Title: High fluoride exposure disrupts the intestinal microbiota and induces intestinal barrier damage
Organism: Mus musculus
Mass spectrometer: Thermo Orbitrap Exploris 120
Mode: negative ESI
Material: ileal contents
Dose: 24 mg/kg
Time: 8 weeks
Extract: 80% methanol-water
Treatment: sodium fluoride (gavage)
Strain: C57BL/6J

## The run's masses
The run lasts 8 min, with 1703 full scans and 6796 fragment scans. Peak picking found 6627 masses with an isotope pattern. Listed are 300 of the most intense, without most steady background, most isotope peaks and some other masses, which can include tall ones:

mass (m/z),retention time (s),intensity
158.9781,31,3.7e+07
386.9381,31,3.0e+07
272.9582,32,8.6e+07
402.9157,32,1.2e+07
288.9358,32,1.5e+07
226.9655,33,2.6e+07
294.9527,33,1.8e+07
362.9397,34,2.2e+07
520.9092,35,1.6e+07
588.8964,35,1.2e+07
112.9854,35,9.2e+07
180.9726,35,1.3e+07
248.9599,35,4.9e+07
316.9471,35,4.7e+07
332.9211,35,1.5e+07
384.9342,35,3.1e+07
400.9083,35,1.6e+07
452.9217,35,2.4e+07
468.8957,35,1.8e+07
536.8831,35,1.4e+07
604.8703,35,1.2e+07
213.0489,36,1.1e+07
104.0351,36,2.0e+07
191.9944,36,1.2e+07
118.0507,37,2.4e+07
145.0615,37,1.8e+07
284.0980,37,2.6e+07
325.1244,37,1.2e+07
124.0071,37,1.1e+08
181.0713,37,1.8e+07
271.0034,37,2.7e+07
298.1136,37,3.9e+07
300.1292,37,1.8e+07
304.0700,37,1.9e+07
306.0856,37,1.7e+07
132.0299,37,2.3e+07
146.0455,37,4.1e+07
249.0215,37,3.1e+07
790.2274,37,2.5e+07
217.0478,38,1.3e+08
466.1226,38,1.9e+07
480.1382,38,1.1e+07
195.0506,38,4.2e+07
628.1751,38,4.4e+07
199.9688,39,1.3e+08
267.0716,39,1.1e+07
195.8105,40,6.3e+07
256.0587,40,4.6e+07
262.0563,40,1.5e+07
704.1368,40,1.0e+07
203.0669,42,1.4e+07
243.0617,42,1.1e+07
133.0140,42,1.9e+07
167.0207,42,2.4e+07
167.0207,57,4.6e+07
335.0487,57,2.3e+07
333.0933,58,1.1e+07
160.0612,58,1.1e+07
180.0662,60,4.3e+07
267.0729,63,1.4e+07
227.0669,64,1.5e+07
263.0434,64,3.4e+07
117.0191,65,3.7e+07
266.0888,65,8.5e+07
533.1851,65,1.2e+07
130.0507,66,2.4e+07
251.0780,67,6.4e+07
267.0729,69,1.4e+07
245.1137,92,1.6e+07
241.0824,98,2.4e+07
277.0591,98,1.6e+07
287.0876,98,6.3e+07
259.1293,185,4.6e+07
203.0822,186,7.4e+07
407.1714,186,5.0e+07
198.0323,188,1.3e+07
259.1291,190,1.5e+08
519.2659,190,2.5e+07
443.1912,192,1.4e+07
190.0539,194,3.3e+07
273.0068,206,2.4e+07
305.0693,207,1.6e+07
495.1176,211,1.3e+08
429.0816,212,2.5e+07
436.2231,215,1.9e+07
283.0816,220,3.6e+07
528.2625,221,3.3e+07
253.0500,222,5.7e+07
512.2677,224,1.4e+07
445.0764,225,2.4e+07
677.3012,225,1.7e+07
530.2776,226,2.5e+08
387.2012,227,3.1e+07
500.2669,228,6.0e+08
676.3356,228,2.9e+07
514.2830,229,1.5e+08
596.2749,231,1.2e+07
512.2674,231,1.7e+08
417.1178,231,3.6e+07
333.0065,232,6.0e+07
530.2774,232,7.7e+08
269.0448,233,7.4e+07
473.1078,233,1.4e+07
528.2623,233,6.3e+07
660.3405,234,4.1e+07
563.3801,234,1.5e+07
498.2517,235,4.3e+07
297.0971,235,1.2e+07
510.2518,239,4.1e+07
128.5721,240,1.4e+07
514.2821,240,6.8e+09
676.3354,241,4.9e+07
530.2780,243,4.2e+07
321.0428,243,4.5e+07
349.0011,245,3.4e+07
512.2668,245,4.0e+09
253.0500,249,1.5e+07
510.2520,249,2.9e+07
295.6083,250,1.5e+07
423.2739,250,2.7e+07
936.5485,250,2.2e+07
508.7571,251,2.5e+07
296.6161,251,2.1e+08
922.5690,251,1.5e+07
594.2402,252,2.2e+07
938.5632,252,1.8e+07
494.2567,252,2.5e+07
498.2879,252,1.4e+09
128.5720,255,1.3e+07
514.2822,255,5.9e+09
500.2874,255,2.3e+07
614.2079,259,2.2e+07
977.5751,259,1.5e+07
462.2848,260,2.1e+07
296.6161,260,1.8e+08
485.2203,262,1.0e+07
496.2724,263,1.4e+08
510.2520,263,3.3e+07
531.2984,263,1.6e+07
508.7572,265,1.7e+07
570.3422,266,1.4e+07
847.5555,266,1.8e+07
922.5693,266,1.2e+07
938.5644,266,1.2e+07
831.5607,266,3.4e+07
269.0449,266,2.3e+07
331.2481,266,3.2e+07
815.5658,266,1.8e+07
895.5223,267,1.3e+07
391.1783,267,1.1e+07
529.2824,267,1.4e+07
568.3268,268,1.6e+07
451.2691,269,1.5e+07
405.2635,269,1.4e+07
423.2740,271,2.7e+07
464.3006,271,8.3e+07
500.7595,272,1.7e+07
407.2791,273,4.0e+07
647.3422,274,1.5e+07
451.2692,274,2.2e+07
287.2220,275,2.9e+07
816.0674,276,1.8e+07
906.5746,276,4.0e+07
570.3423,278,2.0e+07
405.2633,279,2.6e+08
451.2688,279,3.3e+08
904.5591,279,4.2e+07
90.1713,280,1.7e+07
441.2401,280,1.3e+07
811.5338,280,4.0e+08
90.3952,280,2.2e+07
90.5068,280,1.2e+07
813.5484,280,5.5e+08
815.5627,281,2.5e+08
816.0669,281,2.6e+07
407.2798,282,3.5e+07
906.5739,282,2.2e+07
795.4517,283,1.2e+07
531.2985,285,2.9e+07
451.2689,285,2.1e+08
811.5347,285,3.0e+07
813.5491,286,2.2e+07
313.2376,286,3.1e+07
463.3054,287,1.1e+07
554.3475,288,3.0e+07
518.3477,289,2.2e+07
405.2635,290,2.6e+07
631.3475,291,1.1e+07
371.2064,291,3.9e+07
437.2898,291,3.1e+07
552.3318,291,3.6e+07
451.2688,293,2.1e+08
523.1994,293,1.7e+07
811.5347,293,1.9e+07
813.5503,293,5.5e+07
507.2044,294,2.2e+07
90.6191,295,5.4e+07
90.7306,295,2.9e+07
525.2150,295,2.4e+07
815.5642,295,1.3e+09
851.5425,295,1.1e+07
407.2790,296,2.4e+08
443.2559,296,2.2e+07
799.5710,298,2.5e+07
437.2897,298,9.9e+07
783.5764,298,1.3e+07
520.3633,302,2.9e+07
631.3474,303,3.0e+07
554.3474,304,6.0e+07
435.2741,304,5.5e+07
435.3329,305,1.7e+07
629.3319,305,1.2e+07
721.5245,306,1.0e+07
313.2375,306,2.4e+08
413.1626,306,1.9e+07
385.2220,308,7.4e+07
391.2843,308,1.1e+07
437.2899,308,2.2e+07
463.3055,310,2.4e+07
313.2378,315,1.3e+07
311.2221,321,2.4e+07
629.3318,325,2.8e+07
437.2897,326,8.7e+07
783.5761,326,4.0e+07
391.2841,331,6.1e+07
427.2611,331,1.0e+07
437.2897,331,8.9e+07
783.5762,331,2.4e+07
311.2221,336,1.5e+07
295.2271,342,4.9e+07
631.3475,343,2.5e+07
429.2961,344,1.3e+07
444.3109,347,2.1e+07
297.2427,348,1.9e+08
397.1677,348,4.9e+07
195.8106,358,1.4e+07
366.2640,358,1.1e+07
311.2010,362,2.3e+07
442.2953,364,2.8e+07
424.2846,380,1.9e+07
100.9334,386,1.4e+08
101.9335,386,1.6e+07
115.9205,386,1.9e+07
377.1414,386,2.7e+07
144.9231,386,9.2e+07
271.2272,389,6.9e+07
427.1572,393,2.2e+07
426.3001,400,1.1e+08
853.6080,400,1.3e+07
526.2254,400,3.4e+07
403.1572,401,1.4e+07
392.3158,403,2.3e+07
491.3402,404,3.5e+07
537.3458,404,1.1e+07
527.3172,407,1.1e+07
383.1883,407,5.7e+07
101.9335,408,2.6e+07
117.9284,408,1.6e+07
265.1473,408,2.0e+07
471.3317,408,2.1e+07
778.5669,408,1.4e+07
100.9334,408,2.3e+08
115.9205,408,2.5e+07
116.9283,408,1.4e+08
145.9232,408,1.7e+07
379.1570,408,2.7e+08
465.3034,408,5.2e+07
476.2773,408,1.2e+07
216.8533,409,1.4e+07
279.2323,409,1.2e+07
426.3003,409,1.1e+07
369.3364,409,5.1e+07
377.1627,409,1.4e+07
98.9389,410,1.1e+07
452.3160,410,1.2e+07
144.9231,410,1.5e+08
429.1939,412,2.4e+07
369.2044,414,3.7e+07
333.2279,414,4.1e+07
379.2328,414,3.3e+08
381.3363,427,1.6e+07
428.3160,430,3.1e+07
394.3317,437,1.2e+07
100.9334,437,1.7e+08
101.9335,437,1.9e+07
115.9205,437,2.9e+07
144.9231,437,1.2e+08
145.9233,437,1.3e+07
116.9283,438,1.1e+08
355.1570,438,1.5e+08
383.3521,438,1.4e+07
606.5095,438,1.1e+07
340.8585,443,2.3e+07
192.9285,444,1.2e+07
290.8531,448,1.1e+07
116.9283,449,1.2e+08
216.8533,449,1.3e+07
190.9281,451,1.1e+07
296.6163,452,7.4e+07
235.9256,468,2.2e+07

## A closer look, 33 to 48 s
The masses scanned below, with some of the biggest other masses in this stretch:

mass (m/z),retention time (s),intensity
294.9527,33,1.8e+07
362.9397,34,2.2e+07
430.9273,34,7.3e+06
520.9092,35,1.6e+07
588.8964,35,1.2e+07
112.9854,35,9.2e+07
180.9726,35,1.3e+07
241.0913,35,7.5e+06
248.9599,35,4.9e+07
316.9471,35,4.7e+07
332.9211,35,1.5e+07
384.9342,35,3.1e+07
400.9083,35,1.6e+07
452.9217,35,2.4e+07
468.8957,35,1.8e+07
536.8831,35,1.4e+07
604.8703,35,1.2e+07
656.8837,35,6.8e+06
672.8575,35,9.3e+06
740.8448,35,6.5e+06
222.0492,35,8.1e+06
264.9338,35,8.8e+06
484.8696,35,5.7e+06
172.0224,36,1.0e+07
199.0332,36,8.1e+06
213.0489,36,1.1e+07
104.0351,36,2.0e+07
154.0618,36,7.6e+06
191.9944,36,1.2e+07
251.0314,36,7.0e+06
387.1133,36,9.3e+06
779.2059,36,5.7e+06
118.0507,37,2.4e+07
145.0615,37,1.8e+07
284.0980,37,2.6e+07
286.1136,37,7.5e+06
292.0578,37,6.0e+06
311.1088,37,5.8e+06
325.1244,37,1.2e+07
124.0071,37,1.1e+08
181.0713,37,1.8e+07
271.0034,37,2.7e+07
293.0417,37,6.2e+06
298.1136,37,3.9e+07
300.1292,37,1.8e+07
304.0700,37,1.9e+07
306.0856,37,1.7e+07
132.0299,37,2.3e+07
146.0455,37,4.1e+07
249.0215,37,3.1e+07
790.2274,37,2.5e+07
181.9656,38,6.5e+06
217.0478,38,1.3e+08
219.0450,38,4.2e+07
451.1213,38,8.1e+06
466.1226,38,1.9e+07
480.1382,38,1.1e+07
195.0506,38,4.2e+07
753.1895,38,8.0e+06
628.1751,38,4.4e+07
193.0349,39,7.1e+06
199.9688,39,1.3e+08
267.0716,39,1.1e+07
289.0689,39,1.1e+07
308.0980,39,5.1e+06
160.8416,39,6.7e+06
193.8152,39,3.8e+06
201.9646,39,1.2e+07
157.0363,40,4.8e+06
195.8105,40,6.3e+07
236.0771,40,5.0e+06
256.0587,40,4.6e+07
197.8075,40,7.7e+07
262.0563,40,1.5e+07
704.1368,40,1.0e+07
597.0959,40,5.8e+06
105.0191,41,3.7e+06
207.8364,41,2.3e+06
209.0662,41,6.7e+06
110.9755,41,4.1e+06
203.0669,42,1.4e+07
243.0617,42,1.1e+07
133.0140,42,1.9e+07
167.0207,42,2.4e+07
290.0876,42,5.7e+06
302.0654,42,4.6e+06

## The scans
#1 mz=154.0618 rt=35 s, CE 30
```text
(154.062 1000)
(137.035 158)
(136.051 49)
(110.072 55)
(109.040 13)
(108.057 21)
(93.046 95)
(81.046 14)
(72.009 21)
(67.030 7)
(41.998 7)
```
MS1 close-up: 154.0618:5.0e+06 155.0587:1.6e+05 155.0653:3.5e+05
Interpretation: Neutral formula C6H9N3O2 ([M-H]-); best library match histidine, SMILES NC(Cc1cnc[nH]1)C(=O)O. Belongs to Organic acids and derivatives / Carboxylic acids and derivatives.
Peak assignments:
  41.998: CNO-
  67.030: C3H3N2- (C3H5NO2 lost)
  72.009: C2H2NO2- (C4H6N2 lost)
  81.046: C4H5N2- from *Cc1cnc[nH]1
  93.046: C5H5N2- (CH3NO2 lost)
  108.057: C5H6N3- (CH2O2 lost)
  109.040: C5H5N2O- (CH3NO lost)
  110.072: C5H8N3- (CO2 lost)
  136.051: C6H6N3O- (H2O lost)
  137.035: C6H5N2O2- (NH3 lost)
  154.062: C6H8N3O2- precursor

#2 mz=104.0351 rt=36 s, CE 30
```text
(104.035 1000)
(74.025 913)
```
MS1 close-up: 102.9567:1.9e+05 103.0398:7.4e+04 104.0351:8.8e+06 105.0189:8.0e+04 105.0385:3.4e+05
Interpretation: Best structure, with high confidence: SERINE, NC(CO)C(=O)O (C3H7NO3, [M-H]-). (p = 0.91). Class: Carboxylic acids and derivatives.
Peak assignments:
  74.025: C2H4NO2- glycinate
  104.035: C3H6NO3- precursor
Candidates for C3H7NO3 [M-H]-, with the chance of each:
  SERINE, NC(CO)C(=O)O (0.91)
  something else (0.09)

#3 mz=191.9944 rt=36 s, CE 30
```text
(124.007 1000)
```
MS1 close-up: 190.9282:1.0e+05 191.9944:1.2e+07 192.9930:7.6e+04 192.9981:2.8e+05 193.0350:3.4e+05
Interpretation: Best structure, with high confidence: Taurine, NCCS(=O)(=O)O (C2H7NO3S, [M-H+HCOONa]-). (p = 0.90). Class: Organic sulfonic acids and derivatives. Another ion of the same compound would help confirm this.
Peak assignments:
  124.007: C2H6NO3S- taurine

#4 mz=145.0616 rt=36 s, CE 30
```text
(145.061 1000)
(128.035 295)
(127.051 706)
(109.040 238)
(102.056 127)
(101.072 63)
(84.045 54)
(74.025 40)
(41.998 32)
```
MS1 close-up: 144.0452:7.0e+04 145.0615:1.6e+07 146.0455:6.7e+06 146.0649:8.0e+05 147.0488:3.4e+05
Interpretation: [M-H]-, C5H10N2O3, NC(=O)CCC(N)C(=O)O, Glutamine [level 2] Ambiguous: Ala-gly (CC(N)C(O)=NCC(=O)O) fits too. Belongs to Organic acids and derivatives > Carboxylic acids and derivatives.
Peak assignments:
  74.025: C2H4NO2- (C3H5NO lost)
  84.045: C4H6NO- (CH3NO2 lost)
  101.072: C4H9N2O- (CO2 lost)
  109.040: C5H5N2O- (2 H2O lost)
  127.051: C5H7N2O2- (H2O lost)
  128.035: C5H6NO3- (NH3 lost)
  145.061: C5H9N2O3- precursor

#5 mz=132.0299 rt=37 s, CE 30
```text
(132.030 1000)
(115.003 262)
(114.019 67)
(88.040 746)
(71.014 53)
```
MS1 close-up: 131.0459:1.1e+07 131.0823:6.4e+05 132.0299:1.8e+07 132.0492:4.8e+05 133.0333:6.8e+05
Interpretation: Ion formula C4H6NO4-; adduct and structure open. (p = 1.00). Class: Carboxylic acids and derivatives.
Peak assignments:
  71.014: C3H3O2- (CH3NO2 lost)
  88.040: C3H6NO2- (CO2 lost)
  114.019: C4H4NO3- (H2O lost)
  115.003: C4H3O4- (NH3 lost)
  132.030: C4H6NO4- precursor

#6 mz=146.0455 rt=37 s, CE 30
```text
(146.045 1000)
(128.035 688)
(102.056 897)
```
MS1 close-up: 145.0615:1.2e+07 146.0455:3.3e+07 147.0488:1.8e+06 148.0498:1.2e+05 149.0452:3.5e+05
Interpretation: Best structure, with high confidence: glutamic acid, NC(CCC(=O)O)C(=O)O (C5H9NO4, [M-H]-). (p = 0.96). Class: Carboxylic acids and derivatives.
Peak assignments:
  102.056: C4H8NO2- (CO2 lost)
  128.035: C5H6NO3- (H2O lost)
  146.045: C5H8NO4- precursor
Candidates for C5H9NO4 [M-H]-, with the chance of each:
  glutamic acid, NC(CCC(=O)O)C(=O)O (0.96)
  something else (0.04)

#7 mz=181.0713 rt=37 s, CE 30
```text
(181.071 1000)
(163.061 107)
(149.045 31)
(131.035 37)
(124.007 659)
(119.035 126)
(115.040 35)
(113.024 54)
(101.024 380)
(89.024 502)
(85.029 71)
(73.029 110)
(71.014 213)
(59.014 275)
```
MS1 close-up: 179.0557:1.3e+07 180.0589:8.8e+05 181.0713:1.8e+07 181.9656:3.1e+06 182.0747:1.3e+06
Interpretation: [M-H]- of C6H14O6; a weak lead is Mannitol, OCC(O)C(O)C(O)C(O)CO or something close to it. (p = 0.58). Class: Organooxygen compounds.
Peak assignments:
  59.014: C2H3O2-
  71.014: C3H3O2-
  73.029: C3H5O2-
  85.029: C4H5O2-
  89.024: C3H5O3- (C3H8O3 lost)
  101.024: C4H5O3-
  113.024: C5H5O3-
  115.040: C5H7O3-
  119.035: C4H7O4- (C2H6O2 lost)
  131.035: C5H7O4-
  149.045: C5H9O5- (CH4O lost)
  163.061: C6H11O5- (H2O lost)
  181.071: C6H13O6- precursor

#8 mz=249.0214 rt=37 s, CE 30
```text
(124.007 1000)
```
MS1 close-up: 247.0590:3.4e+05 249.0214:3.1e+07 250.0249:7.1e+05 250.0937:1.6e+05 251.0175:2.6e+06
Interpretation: Comes out with scan 3, and the two masses fit one molecule, C2H7NO3S, as [M-H+HCOONa]- there and [2M-H]- here. The ion is then C4H13N2O6S2-.
Peak assignments:
  124.007: C2H6NO3S-

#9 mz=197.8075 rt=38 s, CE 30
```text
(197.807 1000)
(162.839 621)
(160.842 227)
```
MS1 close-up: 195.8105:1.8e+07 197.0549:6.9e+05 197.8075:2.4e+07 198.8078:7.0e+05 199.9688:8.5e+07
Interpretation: Reads as inorganic or metal-containing ion. A better scan would help confirm this. (p = 0.78)

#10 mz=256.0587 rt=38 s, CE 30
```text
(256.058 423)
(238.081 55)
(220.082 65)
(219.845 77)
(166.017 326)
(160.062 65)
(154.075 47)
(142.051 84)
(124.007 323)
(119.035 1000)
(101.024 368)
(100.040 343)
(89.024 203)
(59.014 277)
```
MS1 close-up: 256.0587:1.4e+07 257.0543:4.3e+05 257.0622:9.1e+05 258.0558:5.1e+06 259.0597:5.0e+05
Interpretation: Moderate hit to N-acetylglucosamine, CC(O)=NC1C(O)OC(CO)C(O)C1O; C8H15NO6 as [M+Cl]-. The formula is firmer than the structure. Ambiguous: N-Acetyl-D-Mannosamine (CC(=O)NC(C=O)C(O)C(O)C(O)CO) fits too. (Organic oxygen compounds / Organooxygen compounds).
Peak assignments:
  59.014: C2H3O2-
  89.024: C3H5O3-
  100.040: C4H6NO2-
  101.024: C4H5O3-
  119.035: C4H7O4-
  142.051: C6H8NO3-
  220.082: C8H14NO6- (HCl lost)
  256.058: C8H15ClNO6- precursor

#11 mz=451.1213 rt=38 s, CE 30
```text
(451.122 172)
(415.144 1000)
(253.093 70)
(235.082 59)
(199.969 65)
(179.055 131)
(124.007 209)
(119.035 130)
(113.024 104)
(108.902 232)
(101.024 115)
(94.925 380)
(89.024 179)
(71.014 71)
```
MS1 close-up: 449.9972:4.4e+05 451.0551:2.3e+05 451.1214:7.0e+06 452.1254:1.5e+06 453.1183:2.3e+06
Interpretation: C15H28ClO13-; most likely C15H28O13 as [M+Cl]-. No structure assigned. (p = 0.94).
Peak assignments:
  71.014: C3H3O2-
  89.024: C3H5O3-
  101.024: C4H5O3-
  113.024: C5H5O3-
  119.035: C4H7O4-
  179.055: C6H11O6-
  235.082: C9H15O7-
  253.093: C9H17O8-
  415.144: C15H27O13- (HCl lost)
  451.122: C15H28ClO13- precursor

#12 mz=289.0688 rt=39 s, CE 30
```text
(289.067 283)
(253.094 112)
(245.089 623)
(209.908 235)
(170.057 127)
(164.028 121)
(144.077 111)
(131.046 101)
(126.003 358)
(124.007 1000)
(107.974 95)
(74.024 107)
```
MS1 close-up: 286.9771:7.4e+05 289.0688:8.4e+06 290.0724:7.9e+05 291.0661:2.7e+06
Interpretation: Formula: undetermined. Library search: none.

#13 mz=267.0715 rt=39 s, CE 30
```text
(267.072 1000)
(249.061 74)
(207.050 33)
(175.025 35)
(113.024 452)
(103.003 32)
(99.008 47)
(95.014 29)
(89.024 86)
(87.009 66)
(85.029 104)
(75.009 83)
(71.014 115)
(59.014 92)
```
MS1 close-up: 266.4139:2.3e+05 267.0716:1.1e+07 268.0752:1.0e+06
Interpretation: C9H15O9-; most likely C9H16O9 as [M-H]-. No structure assigned. (p = 0.99).
Peak assignments:
  59.014: C2H3O2-
  71.014: C3H3O2-
  75.009: C2H3O3-
  85.029: C4H5O2-
  87.009: C3H3O3-
  89.024: C3H5O3-
  95.014: C5H3O2-
  99.008: C4H3O3-
  103.003: C3H3O4-
  113.024: C5H5O3-
  175.025: C6H7O6- (C3H8O3 lost)
  207.050: C7H11O7- (C2H4O2 lost)
  249.061: C9H13O8- (H2O lost)
  267.072: C9H15O9- precursor
Candidates for C9H16O9 [M-H]-, with the chance of each:
  O=C(O)C1OC(OCC(O)CO)C(O)C(O)C1O (in silico) (0.06)
  O=C(O)C1OC(C(O)C(O)CO)C(O)C(O)C1O (0.05)
  O=C(O)C1OC(OC(CO)CO)C(O)C(O)C1O (in silico) (0.04)
  something else (0.85)

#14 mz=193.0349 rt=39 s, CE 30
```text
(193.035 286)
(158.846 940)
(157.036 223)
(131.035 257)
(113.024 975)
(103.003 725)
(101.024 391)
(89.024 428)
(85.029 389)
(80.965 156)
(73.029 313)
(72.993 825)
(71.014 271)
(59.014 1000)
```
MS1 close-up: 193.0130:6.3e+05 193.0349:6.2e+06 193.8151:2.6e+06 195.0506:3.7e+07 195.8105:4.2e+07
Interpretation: Ion formula C6H9O7-; adduct and structure open. (p = 1.00). Class: Organooxygen compounds.
Peak assignments:
  59.014: C2H3O2-
  71.014: C3H3O2-
  72.993: C2HO3-
  73.029: C3H5O2-
  85.029: C4H5O2-
  89.024: C3H5O3-
  101.024: C4H5O3- (C2H4O4 lost)
  103.003: C3H3O4- (C3H6O3 lost)
  113.024: C5H5O3- (CH4O4 lost)
  131.035: C5H7O4- (CH2O3 lost)
  193.035: C6H9O7- precursor

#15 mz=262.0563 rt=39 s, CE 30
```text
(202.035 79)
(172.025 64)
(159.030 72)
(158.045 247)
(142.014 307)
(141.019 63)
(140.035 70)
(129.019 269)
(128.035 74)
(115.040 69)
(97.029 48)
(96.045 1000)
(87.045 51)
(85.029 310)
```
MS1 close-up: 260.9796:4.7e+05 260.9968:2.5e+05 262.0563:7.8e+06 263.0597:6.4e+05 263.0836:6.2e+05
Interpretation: Ion formula C9H12NO8-; adduct and structure open. (p = 0.99).
Peak assignments:
  85.029: C4H5O2-
  87.045: C4H7O2-
  96.045: C5H6NO-
  97.029: C5H5O2-
  115.040: C5H7O3-
  128.035: C5H6NO3-
  129.019: C5H5O4-
  140.035: C6H6NO3-
  141.019: C6H5O4-
  142.014: C5H4NO4-
  158.045: C6H8NO4-
  159.030: C6H7O5-
  172.025: C6H6NO5- (C3H6O3 lost)
  202.035: C7H8NO6- (C2H4O2 lost)

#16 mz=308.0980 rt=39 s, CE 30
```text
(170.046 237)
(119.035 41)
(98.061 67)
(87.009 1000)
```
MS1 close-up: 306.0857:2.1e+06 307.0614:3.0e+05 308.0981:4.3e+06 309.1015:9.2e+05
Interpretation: Level 2: N-acetylneuraminate | C11H19NO9 | [M-H]- | CC(O)=NC1C(O)CC(O)(C(=O)O)OC1C(O)C(O)CO The spectrum does not separate it from Aceneuramic acid (CC(=O)NC(C(O)CC(=O)C(=O)O)C(O)C(O)C(O)CO). Class: Organic oxygen compounds > Organooxygen compounds.
Peak assignments:
  87.009: C3H3O3-
  98.061: C5H8NO-
  119.035: C4H7O4-
  170.046: C7H8NO4-

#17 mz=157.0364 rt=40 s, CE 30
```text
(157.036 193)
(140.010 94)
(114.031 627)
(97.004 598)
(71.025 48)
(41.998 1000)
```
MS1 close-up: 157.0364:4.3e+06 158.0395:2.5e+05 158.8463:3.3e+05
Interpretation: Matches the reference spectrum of Allantoin. Formula C4H6N4O3, ion [M-H]-, structure C1(=O)NC(=O)NC1NC(N)=O. Belongs to Organoheterocyclic compounds > Azoles.
Peak assignments:
  41.998: CNO- cyanate
  71.025: C2H3N2O- (C2H2N2O2 lost)
  97.004: C3HN2O2- (CH4N2O lost)
  114.031: C3H4N3O2- (HNCO lost)
  140.010: C4H2N3O3- (NH3 lost)
  157.036: C4H5N4O3- precursor

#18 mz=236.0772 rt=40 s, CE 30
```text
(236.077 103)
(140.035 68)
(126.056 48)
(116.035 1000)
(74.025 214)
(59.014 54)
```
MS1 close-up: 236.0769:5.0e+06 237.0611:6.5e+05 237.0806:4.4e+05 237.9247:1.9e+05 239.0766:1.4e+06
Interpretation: C8H14NO7-; most likely C8H15NO7 as [M-H]-. No structure assigned. (p = 0.99). Class: Carboxylic acids and derivatives.
Peak assignments:
  59.014: C2H3O2-
  74.025: C2H4NO2-
  116.035: C4H6NO3-
  126.056: C6H8NO2-
  140.035: C6H6NO3-
  236.077: C8H14NO7- precursor
Candidates for C8H15NO7 [M-H]-, with the chance of each:
  N-acetyl-glucosaminic acid, CC(=O)NC(C(=O)O)C(O)C(O)C(O)CO (0.37)
  NC(C(=O)O)C1OC(CO)C(O)C(O)C1O (0.07)
  O=C(O)CNC1OC(CO)C(O)C(O)C1O (0.07)
  something else (0.49)

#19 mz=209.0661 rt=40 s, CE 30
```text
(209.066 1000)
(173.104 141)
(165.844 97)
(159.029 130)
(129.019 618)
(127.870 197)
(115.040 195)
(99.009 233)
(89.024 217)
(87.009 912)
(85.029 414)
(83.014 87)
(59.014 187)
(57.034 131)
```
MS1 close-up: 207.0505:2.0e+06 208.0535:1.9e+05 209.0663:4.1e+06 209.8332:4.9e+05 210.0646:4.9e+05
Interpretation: C7H13O7-; most likely C7H14O7 as [M-H]-. No structure assigned. (p = 0.95).
Peak assignments:
  57.034: C3H5O-
  59.014: C2H3O2-
  83.014: C4H3O2-
  85.029: C4H5O2-
  87.009: C3H3O3-
  89.024: C3H5O3-
  99.009: C4H3O3-
  115.040: C5H7O3- (C2H6O4 lost)
  129.019: C5H5O4-
  159.029: C6H7O5-
  209.066: C7H13O7- precursor
Candidates for C7H14O7 [M-H]-, with the chance of each:
  2,4,5,6-tetrahydroxy-3-methoxyhexanoic acid, COC(C(O)C(=O)O)C(O)C(O)CO (in silico) (0.12)
  COC(CO)C(O)C(O)C(O)C(=O)O (in silico) (0.03)
  something else (0.85)

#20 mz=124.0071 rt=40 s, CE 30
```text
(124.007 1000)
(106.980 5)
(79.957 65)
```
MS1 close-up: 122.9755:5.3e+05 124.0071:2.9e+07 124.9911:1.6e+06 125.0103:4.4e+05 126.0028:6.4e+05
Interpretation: Comes out with scan 3, and together they fit one molecule, C2H7NO3S, as [M-H+HCOONa]- there and [M-H]- here. Best structure, with high confidence: Taurine, NCCS(=O)(=O)O (C2H7NO3S, [M-H]-). (p = 0.97). Class: Organic sulfonic acids and derivatives.
Peak assignments:
  106.980: C2H3O3S- (NH3 lost)
  124.007: C2H6NO3S- precursor
Candidates for C2H7NO3S [M-H]-, with the chance of each:
  Taurine, NCCS(=O)(=O)O (0.97)
  something else (0.03)

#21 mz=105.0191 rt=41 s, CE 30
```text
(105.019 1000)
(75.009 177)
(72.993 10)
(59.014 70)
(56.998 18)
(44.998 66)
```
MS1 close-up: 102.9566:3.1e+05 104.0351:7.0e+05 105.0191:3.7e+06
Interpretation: Ion formula C3H5O4-; adduct and structure open. (p = 1.00). Class: Organooxygen compounds.
Peak assignments:
  44.998: CHO2- (C2H4O2 lost)
  56.998: C2HO2- (CH4O2 lost)
  59.014: C2H3O2- (CH2O2 lost)
  72.993: C2HO3- (CH4O lost)
  75.009: C2H3O3- (CH2O lost)
  105.019: C3H5O4- precursor

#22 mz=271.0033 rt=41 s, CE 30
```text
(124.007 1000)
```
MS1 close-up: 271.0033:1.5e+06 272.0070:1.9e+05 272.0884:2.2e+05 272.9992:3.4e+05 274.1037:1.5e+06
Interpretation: Elutes with scan 3, and the two masses fit one molecule, C2H7NO3S, as [M-H+HCOONa]- there and [2M+Na-2H]- here. So this ion is probably C4H12N2NaO6S2-.
Peak assignments:
  124.007: C2H6NO3S-

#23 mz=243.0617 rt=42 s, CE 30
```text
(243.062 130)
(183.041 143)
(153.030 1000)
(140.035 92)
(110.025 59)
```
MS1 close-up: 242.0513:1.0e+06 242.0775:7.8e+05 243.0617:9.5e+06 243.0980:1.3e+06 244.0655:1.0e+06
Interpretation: Level 2: Pseudouridine | C9H12N2O6 | [M-H]- | OCC1OC(c2cnc(O)nc2O)C(O)C1O A positional isomer or stereoisomer could give the same spectrum. Belongs to Nucleosides, nucleotides, and analogues / Nucleoside and nucleotide analogues.
Peak assignments:
  110.025: C5H4NO2-
  140.035: C6H6NO3-
  153.030: C6H5N2O3- (C3H6O3 lost)
  183.041: C7H7N2O4- (C2H4O2 lost)
  243.062: C9H11N2O6- precursor

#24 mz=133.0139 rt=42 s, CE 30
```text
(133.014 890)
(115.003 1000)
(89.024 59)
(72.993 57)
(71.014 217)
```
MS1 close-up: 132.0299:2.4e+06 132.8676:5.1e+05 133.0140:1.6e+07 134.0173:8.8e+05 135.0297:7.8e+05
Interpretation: [M-H]- of Malic acid (C4H6O5); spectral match. O=C(O)CC(O)C(=O)O. Compound class: Organic acids and derivatives > Hydroxy acids and derivatives.
Peak assignments:
  71.014: C3H3O2- (CH2O3 lost)
  72.993: C2HO3- (C2H4O2 lost)
  89.024: C3H5O3- (CO2 lost)
  115.003: C4H3O4- (H2O lost)
  133.014: C4H5O5- precursor

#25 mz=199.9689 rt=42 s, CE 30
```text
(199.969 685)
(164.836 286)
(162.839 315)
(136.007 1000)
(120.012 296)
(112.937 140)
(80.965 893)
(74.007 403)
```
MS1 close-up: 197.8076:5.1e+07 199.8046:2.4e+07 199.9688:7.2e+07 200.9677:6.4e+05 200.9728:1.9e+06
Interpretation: Cysteine-S-sulfate, C3H7NO5S2, [M-H]-, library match (level 2). SMILES NC(CSS(=O)(=O)O)C(=O)O. Belongs to Organic acids and derivatives / Carboxylic acids and derivatives.
Peak assignments:
  74.007: C2H4NS-
  80.965: HO3S-
  112.937: HO3S2- (C3H5NO2 lost)
  120.012: C3H6NO2S- (SO3 lost)
  136.007: C3H6NO3S- (O2S lost)
  199.969: C3H6NO5S2- precursor

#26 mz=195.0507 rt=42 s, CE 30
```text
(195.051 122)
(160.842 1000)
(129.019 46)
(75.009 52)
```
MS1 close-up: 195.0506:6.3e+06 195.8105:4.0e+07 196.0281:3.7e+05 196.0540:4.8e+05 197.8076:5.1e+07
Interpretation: Best ion formula, uncertain: C6H11O7-. Some main peaks are unassigned, so the spectrum may be mixed. The spectrum may be mixed.

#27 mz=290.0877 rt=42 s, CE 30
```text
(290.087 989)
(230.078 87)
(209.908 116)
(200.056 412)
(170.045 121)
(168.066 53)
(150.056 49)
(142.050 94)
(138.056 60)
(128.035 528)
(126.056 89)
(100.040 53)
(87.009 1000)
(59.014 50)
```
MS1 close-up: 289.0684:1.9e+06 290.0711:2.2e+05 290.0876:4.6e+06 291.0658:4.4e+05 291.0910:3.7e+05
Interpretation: Ion formula C11H16NO8-; adduct and structure open. Another ion of the same compound would help confirm this. (p = 0.93).
Peak assignments:
  59.014: C2H3O2-
  87.009: C3H3O3-
  100.040: C4H6NO2-
  126.056: C6H8NO2-
  128.035: C5H6NO3-
  138.056: C7H8NO2-
  142.050: C6H8NO3-
  150.056: C8H8NO2-
  168.066: C8H10NO3-
  170.045: C7H8NO4-
  200.056: C8H10NO5- (C3H6O3 lost)
  290.087: C11H16NO8- precursor

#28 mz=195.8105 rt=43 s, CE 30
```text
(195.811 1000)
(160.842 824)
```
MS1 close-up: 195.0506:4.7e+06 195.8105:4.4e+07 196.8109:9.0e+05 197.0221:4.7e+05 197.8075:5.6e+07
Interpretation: Reads as inorganic or metal-containing ion. (p = 0.65)

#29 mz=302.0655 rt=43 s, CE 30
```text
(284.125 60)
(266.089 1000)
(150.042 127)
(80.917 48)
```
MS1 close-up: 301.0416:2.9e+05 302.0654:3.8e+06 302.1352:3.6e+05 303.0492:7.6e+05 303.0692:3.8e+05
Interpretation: Ion formula C10H13ClN5O4-; adduct and structure open. (p = 1.00). Class: Purine nucleosides.
Peak assignments:
  150.042: C5H4N5O-
  266.089: C10H12N5O4- (HCl lost)

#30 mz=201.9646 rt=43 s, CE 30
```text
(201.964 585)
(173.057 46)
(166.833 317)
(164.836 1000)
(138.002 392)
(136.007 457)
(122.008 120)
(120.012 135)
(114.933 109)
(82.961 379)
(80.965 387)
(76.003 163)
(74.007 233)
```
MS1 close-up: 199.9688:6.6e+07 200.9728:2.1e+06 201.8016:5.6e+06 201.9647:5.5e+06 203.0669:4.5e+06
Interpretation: Best ion formula, uncertain: C3H5FNO4S2-. The spectrum may be mixed.

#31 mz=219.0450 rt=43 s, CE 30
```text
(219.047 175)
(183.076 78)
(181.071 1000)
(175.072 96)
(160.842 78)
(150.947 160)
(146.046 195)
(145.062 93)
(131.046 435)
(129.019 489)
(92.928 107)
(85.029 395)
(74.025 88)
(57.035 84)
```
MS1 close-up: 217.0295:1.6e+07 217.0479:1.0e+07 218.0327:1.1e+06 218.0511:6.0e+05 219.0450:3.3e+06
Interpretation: Formula: undetermined. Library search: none.

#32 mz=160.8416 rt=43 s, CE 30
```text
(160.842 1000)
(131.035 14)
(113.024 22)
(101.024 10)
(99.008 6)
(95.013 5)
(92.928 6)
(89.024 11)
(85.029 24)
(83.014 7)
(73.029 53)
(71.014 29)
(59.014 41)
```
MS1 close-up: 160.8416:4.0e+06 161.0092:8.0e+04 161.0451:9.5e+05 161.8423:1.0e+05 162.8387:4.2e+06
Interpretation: Formula: undetermined. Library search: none.

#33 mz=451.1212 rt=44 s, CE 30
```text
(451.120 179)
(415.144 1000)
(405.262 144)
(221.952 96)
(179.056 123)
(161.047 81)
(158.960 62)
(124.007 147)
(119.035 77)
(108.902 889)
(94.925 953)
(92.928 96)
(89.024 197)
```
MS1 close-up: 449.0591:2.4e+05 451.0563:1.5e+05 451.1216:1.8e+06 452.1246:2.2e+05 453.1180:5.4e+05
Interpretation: Best ion formula, uncertain: C15H28ClO13-. Another ion of the same compound would help confirm this. Some main peaks are unassigned, so the spectrum may be mixed.

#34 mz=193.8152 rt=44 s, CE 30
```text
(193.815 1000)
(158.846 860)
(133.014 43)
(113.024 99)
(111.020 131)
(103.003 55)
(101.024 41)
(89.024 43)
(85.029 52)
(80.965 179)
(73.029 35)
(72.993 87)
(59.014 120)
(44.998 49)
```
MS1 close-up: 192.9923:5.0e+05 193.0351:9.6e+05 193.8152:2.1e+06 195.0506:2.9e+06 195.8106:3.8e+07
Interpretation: Formula: undetermined. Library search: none.

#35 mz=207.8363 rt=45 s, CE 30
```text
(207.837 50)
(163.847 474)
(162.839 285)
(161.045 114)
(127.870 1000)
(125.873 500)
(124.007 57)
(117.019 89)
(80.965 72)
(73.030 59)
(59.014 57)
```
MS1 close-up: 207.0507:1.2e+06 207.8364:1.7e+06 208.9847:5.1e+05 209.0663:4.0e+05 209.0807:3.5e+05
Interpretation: Reads as inorganic or metal-containing ion. (p = 0.80)

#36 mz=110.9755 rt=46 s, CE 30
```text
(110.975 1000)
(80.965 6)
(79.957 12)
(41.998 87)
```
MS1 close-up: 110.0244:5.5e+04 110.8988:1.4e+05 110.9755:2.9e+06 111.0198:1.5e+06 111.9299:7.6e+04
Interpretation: Ion formula CH3O4S-; adduct and structure open.

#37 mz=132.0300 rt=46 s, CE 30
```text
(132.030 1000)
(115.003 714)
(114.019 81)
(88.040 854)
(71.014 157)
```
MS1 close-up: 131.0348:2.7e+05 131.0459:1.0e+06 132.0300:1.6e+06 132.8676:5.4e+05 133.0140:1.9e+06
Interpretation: Best structure, with high confidence: Aspartic acid, NC(CC(=O)O)C(=O)O (C4H7NO4, [M-H]-). (p = 0.90). Class: Carboxylic acids and derivatives. A better scan would help confirm this.
Peak assignments:
  71.014: C3H3O2- (CH3NO2 lost)
  88.040: C3H6NO2- (CO2 lost)
  114.019: C4H4NO3- (H2O lost)
  115.003: C4H3O4- (NH3 lost)
  132.030: C4H6NO4- precursor
Candidates for C4H7NO4 [M-H]-, with the chance of each:
  Aspartic acid, NC(CC(=O)O)C(=O)O (0.90)
  something else (0.10)

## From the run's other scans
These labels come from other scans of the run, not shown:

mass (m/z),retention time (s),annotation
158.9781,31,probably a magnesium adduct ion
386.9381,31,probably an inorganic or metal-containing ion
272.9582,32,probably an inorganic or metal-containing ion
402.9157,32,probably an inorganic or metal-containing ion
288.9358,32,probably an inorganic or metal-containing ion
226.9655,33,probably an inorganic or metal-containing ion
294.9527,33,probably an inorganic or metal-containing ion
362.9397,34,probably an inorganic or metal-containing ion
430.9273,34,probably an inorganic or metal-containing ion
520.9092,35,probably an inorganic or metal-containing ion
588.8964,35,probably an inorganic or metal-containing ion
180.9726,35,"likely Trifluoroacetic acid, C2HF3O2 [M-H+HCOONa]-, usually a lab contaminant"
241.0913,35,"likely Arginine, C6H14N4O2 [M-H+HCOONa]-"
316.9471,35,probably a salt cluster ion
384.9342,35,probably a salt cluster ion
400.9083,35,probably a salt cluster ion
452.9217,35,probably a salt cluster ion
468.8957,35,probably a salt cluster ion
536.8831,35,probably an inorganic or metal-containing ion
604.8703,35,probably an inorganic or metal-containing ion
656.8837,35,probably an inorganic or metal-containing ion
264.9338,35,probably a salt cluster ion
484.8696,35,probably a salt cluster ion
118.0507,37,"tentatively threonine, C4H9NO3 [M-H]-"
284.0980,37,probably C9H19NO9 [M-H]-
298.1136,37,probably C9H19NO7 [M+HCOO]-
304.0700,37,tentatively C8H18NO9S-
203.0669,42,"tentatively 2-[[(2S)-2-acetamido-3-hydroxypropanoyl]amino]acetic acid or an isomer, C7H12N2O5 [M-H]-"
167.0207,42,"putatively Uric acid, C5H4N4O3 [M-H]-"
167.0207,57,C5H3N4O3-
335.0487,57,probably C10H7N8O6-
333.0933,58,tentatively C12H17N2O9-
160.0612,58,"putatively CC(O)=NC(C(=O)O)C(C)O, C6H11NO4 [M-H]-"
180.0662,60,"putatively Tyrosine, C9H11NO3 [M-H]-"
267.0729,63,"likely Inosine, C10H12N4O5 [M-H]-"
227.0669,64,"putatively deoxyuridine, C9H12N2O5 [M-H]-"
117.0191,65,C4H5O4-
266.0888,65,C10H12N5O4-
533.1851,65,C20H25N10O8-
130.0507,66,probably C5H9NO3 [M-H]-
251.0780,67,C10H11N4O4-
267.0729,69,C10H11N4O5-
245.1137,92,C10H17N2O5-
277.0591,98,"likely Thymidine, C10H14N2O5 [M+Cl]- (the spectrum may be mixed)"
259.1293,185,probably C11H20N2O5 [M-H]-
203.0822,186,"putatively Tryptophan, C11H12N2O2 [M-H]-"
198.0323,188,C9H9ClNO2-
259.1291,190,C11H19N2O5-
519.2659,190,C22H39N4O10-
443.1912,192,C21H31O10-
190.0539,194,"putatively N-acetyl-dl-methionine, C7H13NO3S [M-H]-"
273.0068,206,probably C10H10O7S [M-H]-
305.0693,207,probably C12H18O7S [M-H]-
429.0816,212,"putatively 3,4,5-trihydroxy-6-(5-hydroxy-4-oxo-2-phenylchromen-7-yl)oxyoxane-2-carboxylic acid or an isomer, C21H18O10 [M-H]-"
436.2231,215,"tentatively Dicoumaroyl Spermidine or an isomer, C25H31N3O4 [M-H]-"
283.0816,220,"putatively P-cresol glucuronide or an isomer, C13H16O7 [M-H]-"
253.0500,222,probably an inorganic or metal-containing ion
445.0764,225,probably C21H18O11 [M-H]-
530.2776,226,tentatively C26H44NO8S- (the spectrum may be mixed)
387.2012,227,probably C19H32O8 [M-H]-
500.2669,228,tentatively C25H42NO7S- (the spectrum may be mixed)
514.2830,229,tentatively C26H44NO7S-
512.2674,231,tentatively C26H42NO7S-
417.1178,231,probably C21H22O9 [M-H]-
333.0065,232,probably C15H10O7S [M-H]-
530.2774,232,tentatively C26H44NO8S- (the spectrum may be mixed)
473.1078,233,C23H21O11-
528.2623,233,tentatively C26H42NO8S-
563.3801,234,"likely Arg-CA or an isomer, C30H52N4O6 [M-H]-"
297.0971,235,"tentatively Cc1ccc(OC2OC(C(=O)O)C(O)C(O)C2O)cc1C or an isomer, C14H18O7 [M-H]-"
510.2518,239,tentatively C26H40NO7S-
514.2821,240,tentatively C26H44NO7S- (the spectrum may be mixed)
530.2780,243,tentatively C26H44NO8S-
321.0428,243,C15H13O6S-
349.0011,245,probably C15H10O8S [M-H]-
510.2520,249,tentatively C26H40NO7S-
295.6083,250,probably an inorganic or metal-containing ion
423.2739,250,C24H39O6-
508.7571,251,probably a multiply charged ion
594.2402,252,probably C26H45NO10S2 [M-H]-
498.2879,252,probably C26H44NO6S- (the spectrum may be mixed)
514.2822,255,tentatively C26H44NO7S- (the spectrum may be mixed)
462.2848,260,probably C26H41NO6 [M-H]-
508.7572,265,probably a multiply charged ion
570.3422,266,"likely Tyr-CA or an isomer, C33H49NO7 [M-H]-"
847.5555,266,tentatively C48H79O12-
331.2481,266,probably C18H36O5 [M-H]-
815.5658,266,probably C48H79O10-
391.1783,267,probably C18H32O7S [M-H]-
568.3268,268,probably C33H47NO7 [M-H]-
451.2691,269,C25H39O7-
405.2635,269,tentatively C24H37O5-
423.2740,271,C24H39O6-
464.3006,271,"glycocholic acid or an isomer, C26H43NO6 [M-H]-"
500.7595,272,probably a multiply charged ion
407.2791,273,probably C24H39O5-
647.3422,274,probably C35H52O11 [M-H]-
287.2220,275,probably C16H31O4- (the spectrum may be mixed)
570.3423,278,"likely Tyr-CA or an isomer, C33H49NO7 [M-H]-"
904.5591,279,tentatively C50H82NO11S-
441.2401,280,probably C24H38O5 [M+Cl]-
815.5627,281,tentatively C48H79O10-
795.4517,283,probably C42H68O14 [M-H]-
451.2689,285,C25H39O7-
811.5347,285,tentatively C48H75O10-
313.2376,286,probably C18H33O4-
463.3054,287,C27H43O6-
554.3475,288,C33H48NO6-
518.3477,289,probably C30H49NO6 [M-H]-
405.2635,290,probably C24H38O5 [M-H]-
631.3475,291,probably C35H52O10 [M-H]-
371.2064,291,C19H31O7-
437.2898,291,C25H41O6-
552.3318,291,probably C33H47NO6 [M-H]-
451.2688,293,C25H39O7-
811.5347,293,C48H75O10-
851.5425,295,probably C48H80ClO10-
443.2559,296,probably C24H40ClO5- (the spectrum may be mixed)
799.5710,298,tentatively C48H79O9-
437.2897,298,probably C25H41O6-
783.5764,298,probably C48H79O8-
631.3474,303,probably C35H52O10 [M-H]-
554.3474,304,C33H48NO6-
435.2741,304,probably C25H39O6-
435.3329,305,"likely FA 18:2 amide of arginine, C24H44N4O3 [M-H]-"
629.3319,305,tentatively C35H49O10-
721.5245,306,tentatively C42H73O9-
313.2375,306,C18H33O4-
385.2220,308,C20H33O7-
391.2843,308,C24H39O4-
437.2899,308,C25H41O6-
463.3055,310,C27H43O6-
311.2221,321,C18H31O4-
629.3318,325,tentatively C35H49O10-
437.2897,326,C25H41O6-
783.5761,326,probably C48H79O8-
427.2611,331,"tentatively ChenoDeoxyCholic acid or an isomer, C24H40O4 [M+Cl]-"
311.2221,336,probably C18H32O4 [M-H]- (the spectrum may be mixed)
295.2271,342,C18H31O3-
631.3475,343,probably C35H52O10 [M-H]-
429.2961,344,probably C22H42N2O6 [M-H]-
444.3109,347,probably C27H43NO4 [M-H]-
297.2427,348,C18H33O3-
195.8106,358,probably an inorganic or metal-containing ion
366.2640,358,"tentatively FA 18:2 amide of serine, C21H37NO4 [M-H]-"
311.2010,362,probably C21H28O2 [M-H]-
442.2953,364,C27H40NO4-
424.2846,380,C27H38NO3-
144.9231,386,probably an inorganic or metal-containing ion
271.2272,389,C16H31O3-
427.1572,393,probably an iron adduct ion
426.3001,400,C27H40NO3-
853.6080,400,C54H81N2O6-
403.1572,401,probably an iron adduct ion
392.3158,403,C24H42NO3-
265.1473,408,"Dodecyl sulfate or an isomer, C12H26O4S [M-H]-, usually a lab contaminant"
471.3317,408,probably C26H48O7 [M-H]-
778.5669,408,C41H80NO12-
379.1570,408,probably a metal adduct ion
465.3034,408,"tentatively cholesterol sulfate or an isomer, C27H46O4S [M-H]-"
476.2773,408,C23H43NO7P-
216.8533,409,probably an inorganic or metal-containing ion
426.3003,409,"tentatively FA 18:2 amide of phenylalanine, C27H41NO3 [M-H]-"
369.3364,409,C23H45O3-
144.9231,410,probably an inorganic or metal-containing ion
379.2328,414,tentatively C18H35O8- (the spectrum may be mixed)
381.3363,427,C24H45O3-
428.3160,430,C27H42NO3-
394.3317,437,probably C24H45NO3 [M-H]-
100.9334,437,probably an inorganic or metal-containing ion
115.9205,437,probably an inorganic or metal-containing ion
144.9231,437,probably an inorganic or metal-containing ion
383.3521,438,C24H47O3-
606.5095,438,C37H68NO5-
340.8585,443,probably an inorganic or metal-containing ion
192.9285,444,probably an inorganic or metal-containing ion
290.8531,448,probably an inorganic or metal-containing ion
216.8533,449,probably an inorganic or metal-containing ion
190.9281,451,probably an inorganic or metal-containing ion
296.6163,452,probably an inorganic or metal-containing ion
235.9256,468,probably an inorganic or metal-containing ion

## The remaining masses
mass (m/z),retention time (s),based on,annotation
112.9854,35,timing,"probably [M-H]- of the molecule that gives 180.9726 (likely Trifluoroacetic acid), usually a lab contaminant"
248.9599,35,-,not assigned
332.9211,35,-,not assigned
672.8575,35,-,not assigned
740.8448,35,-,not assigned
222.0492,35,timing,probably [M-H+HCOONa]- of the molecule that gives 154.0618 (putatively histidine)
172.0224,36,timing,probably [M-H+HCOONa]- of the molecule that gives 104.0351 (SERINE)
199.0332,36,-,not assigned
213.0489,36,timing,probably [M-H+HCOONa]- of the molecule that gives 145.0615 (putatively Glutamine or an isomer)
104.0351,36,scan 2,"SERINE, C3H7NO3 [M-H]-"
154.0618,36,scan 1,"putatively histidine, C6H9N3O2 [M-H]-"
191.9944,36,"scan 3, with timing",probably [M-H+HCOONa]- of the molecule that gives 124.0071 (Taurine)
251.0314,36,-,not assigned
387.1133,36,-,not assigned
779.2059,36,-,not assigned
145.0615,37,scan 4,"putatively Glutamine or an isomer, C5H10N2O3 [M-H]-"
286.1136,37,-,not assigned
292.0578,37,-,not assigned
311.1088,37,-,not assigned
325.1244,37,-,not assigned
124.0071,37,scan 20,"Taurine, C2H7NO3S [M-H]-"
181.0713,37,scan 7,"tentatively Mannitol or an isomer, C6H14O6 [M-H]-"
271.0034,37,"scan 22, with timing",probably [2M+Na-2H]- of the molecule that gives 124.0071 (Taurine)
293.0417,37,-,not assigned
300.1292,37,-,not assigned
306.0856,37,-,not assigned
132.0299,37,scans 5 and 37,"likely Aspartic acid, C4H7NO4 [M-H]-"
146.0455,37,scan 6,"glutamic acid, C5H9NO4 [M-H]-"
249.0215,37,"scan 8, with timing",probably [2M-H]- of the molecule that gives 124.0071 (Taurine)
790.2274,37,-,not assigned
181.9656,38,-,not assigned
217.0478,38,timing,probably [M+Cl]- of the molecule that gives 181.0713 (tentatively Mannitol or an isomer)
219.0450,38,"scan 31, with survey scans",probably an isotope peak of 217.0478
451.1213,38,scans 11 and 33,probably C15H28O13 [M+Cl]-
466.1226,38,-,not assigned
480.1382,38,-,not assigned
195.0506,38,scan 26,tentatively C6H11O7- (the spectrum may be mixed)
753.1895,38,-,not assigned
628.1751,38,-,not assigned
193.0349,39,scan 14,C6H9O7-
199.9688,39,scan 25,"putatively Cysteine-S-sulfate, C3H7NO5S2 [M-H]-"
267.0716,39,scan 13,probably C9H16O9 [M-H]-
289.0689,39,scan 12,not assigned
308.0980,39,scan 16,"putatively N-acetylneuraminate or an isomer, C11H19NO9 [M-H]-"
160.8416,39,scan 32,not assigned
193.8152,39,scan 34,not assigned
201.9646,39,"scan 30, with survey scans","probably an isotope peak of 199.9688, and not the ion that its scan alone suggests"
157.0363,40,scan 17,"putatively Allantoin, C4H6N4O3 [M-H]-"
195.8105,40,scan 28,probably an inorganic or metal-containing ion
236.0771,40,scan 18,probably C8H15NO7 [M-H]-
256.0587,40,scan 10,"tentatively N-acetylglucosamine or an isomer, C8H15NO6 [M+Cl]-"
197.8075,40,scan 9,probably an inorganic or metal-containing ion
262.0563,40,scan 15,C9H12NO8-
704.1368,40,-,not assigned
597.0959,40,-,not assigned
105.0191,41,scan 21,C3H5O4-
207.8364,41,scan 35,probably an inorganic or metal-containing ion
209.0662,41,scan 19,probably C7H14O7 [M-H]-
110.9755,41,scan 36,probably CH3O4S-
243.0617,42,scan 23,"putatively Pseudouridine, C9H12N2O6 [M-H]-"
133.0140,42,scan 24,"putatively Malic acid, C4H6O5 [M-H]-"
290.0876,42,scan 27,probably C11H16NO8-
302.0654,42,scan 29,C10H13ClN5O4-
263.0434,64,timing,probably [M+Cl]- of the molecule that gives 227.0669 (putatively deoxyuridine)
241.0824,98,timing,probably [M-H]- of the molecule that gives 277.0591 (likely Thymidine)
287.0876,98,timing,probably [M+HCOO]- of the molecule that gives 277.0591 (likely Thymidine)
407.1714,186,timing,probably [2M-H]- of the molecule that gives 203.0822 (putatively Tryptophan)
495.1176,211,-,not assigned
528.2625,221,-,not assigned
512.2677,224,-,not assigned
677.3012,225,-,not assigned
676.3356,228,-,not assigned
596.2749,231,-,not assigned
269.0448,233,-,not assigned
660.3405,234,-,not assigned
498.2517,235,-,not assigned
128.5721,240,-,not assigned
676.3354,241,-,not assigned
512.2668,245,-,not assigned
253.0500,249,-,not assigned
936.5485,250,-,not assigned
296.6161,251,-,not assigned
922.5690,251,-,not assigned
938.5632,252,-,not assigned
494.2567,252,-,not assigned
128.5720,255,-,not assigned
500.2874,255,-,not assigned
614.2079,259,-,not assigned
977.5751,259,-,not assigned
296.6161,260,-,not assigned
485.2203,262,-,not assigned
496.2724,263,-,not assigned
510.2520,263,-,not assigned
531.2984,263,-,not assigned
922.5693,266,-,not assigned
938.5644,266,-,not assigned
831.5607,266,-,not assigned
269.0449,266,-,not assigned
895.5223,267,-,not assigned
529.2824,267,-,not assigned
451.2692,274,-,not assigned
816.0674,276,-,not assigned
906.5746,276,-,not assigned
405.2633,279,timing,probably [M-H]- of the molecule that gives 441.2401 (C24H38O5)
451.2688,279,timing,probably [M+HCOO]- of the molecule that gives 441.2401 (C24H38O5)
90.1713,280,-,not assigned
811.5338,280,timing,probably [2M-H]- of the molecule that gives 441.2401 (C24H38O5)
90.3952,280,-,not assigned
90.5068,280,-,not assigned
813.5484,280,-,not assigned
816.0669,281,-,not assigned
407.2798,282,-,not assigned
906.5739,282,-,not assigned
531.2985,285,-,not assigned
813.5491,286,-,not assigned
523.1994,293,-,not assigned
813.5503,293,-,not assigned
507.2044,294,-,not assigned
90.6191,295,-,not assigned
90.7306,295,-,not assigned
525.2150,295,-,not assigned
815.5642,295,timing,probably [2M-H]- of the molecule that gives 443.2559 (C24H40O5)
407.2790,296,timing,probably [M-H]- of the molecule that gives 443.2559 (C24H40O5)
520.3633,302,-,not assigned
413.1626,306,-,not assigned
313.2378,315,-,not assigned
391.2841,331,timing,probably [M-H]- of the molecule that gives 427.2611 (tentatively ChenoDeoxyCholic acid or an isomer)
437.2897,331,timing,probably [M+HCOO]- of the molecule that gives 427.2611 (tentatively ChenoDeoxyCholic acid or an isomer)
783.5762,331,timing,probably [2M-H]- of the molecule that gives 427.2611 (tentatively ChenoDeoxyCholic acid or an isomer)
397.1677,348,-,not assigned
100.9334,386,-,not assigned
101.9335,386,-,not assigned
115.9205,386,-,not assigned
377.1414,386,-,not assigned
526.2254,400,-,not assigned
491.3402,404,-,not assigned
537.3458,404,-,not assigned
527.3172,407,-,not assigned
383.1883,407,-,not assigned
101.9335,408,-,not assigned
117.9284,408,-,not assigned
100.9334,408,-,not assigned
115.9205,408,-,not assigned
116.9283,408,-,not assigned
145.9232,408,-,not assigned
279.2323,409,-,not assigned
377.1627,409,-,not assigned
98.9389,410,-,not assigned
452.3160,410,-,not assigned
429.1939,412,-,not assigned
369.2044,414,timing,probably [M+Cl]- of the molecule that gives 379.2328 (tentatively C17H34O6)
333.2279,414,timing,probably [M-H]- of the molecule that gives 379.2328 (tentatively C17H34O6)
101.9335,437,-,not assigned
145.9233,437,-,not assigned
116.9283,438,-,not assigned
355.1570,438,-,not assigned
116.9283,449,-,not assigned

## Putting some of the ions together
- At 35 s, 2 masses probably come from one molecule, likely Trifluoroacetic acid (C2HF3O2), usually a lab contaminant: 180.9726 [M-H+HCOONa]- and 112.9854 [M-H]-.
- At 36 s, 2 masses probably come from one molecule, SERINE (C3H7NO3): 104.0351 [M-H]- and 172.0224 [M-H+HCOONa]-.
- At 36 s, 2 masses probably come from one molecule, putatively histidine (C6H9N3O2): 154.0618 [M-H]- and 222.0492 [M-H+HCOONa]-.
- At 37 s, 2 masses probably come from one molecule, putatively Glutamine or an isomer (C5H10N2O3): 145.0615 [M-H]- and 213.0489 [M-H+HCOONa]-.
- At 37 s, 4 masses probably come from one molecule, Taurine (C2H7NO3S): 124.0071 [M-H]-, 191.9944 [M-H+HCOONa]-, 249.0215 [2M-H]- and 271.0034 [2M+Na-2H]-.
- At 37 s, 2 masses probably come from one molecule, tentatively Mannitol or an isomer (C6H14O6): 181.0713 [M-H]- and 217.0478 [M+Cl]-.
- At 64 s, 2 masses probably come from one molecule, putatively deoxyuridine (C9H12N2O5): 227.0669 [M-H]- and 263.0434 [M+Cl]-.
- At 98 s, 3 masses probably come from one molecule, likely Thymidine (C10H14N2O5): 277.0591 [M+Cl]-, 241.0824 [M-H]- and 287.0876 [M+HCOO]-.
- At 186 s, 2 masses probably come from one molecule, putatively Tryptophan (C11H12N2O2): 203.0822 [M-H]- and 407.1714 [2M-H]-.
- At 280 s, 4 masses probably come from one molecule, C24H38O5: 441.2401 [M+Cl]-, 405.2633 [M-H]-, 451.2688 [M+HCOO]- and 811.5338 [2M-H]-.
- At 296 s, 3 masses probably come from one molecule, C24H40O5: 443.2559 [M+Cl]-, 407.2790 [M-H]- and 815.5642 [2M-H]-.
- At 331 s, 4 masses probably come from one molecule, tentatively ChenoDeoxyCholic acid or an isomer (C24H40O4): 427.2611 [M+Cl]-, 391.2841 [M-H]-, 437.2897 [M+HCOO]- and 783.5762 [2M-H]-.
- At 414 s, 3 masses probably come from one molecule, C17H34O6: 379.2328 [M+HCOO]-, 333.2279 [M-H]- and 369.2044 [M+Cl]-.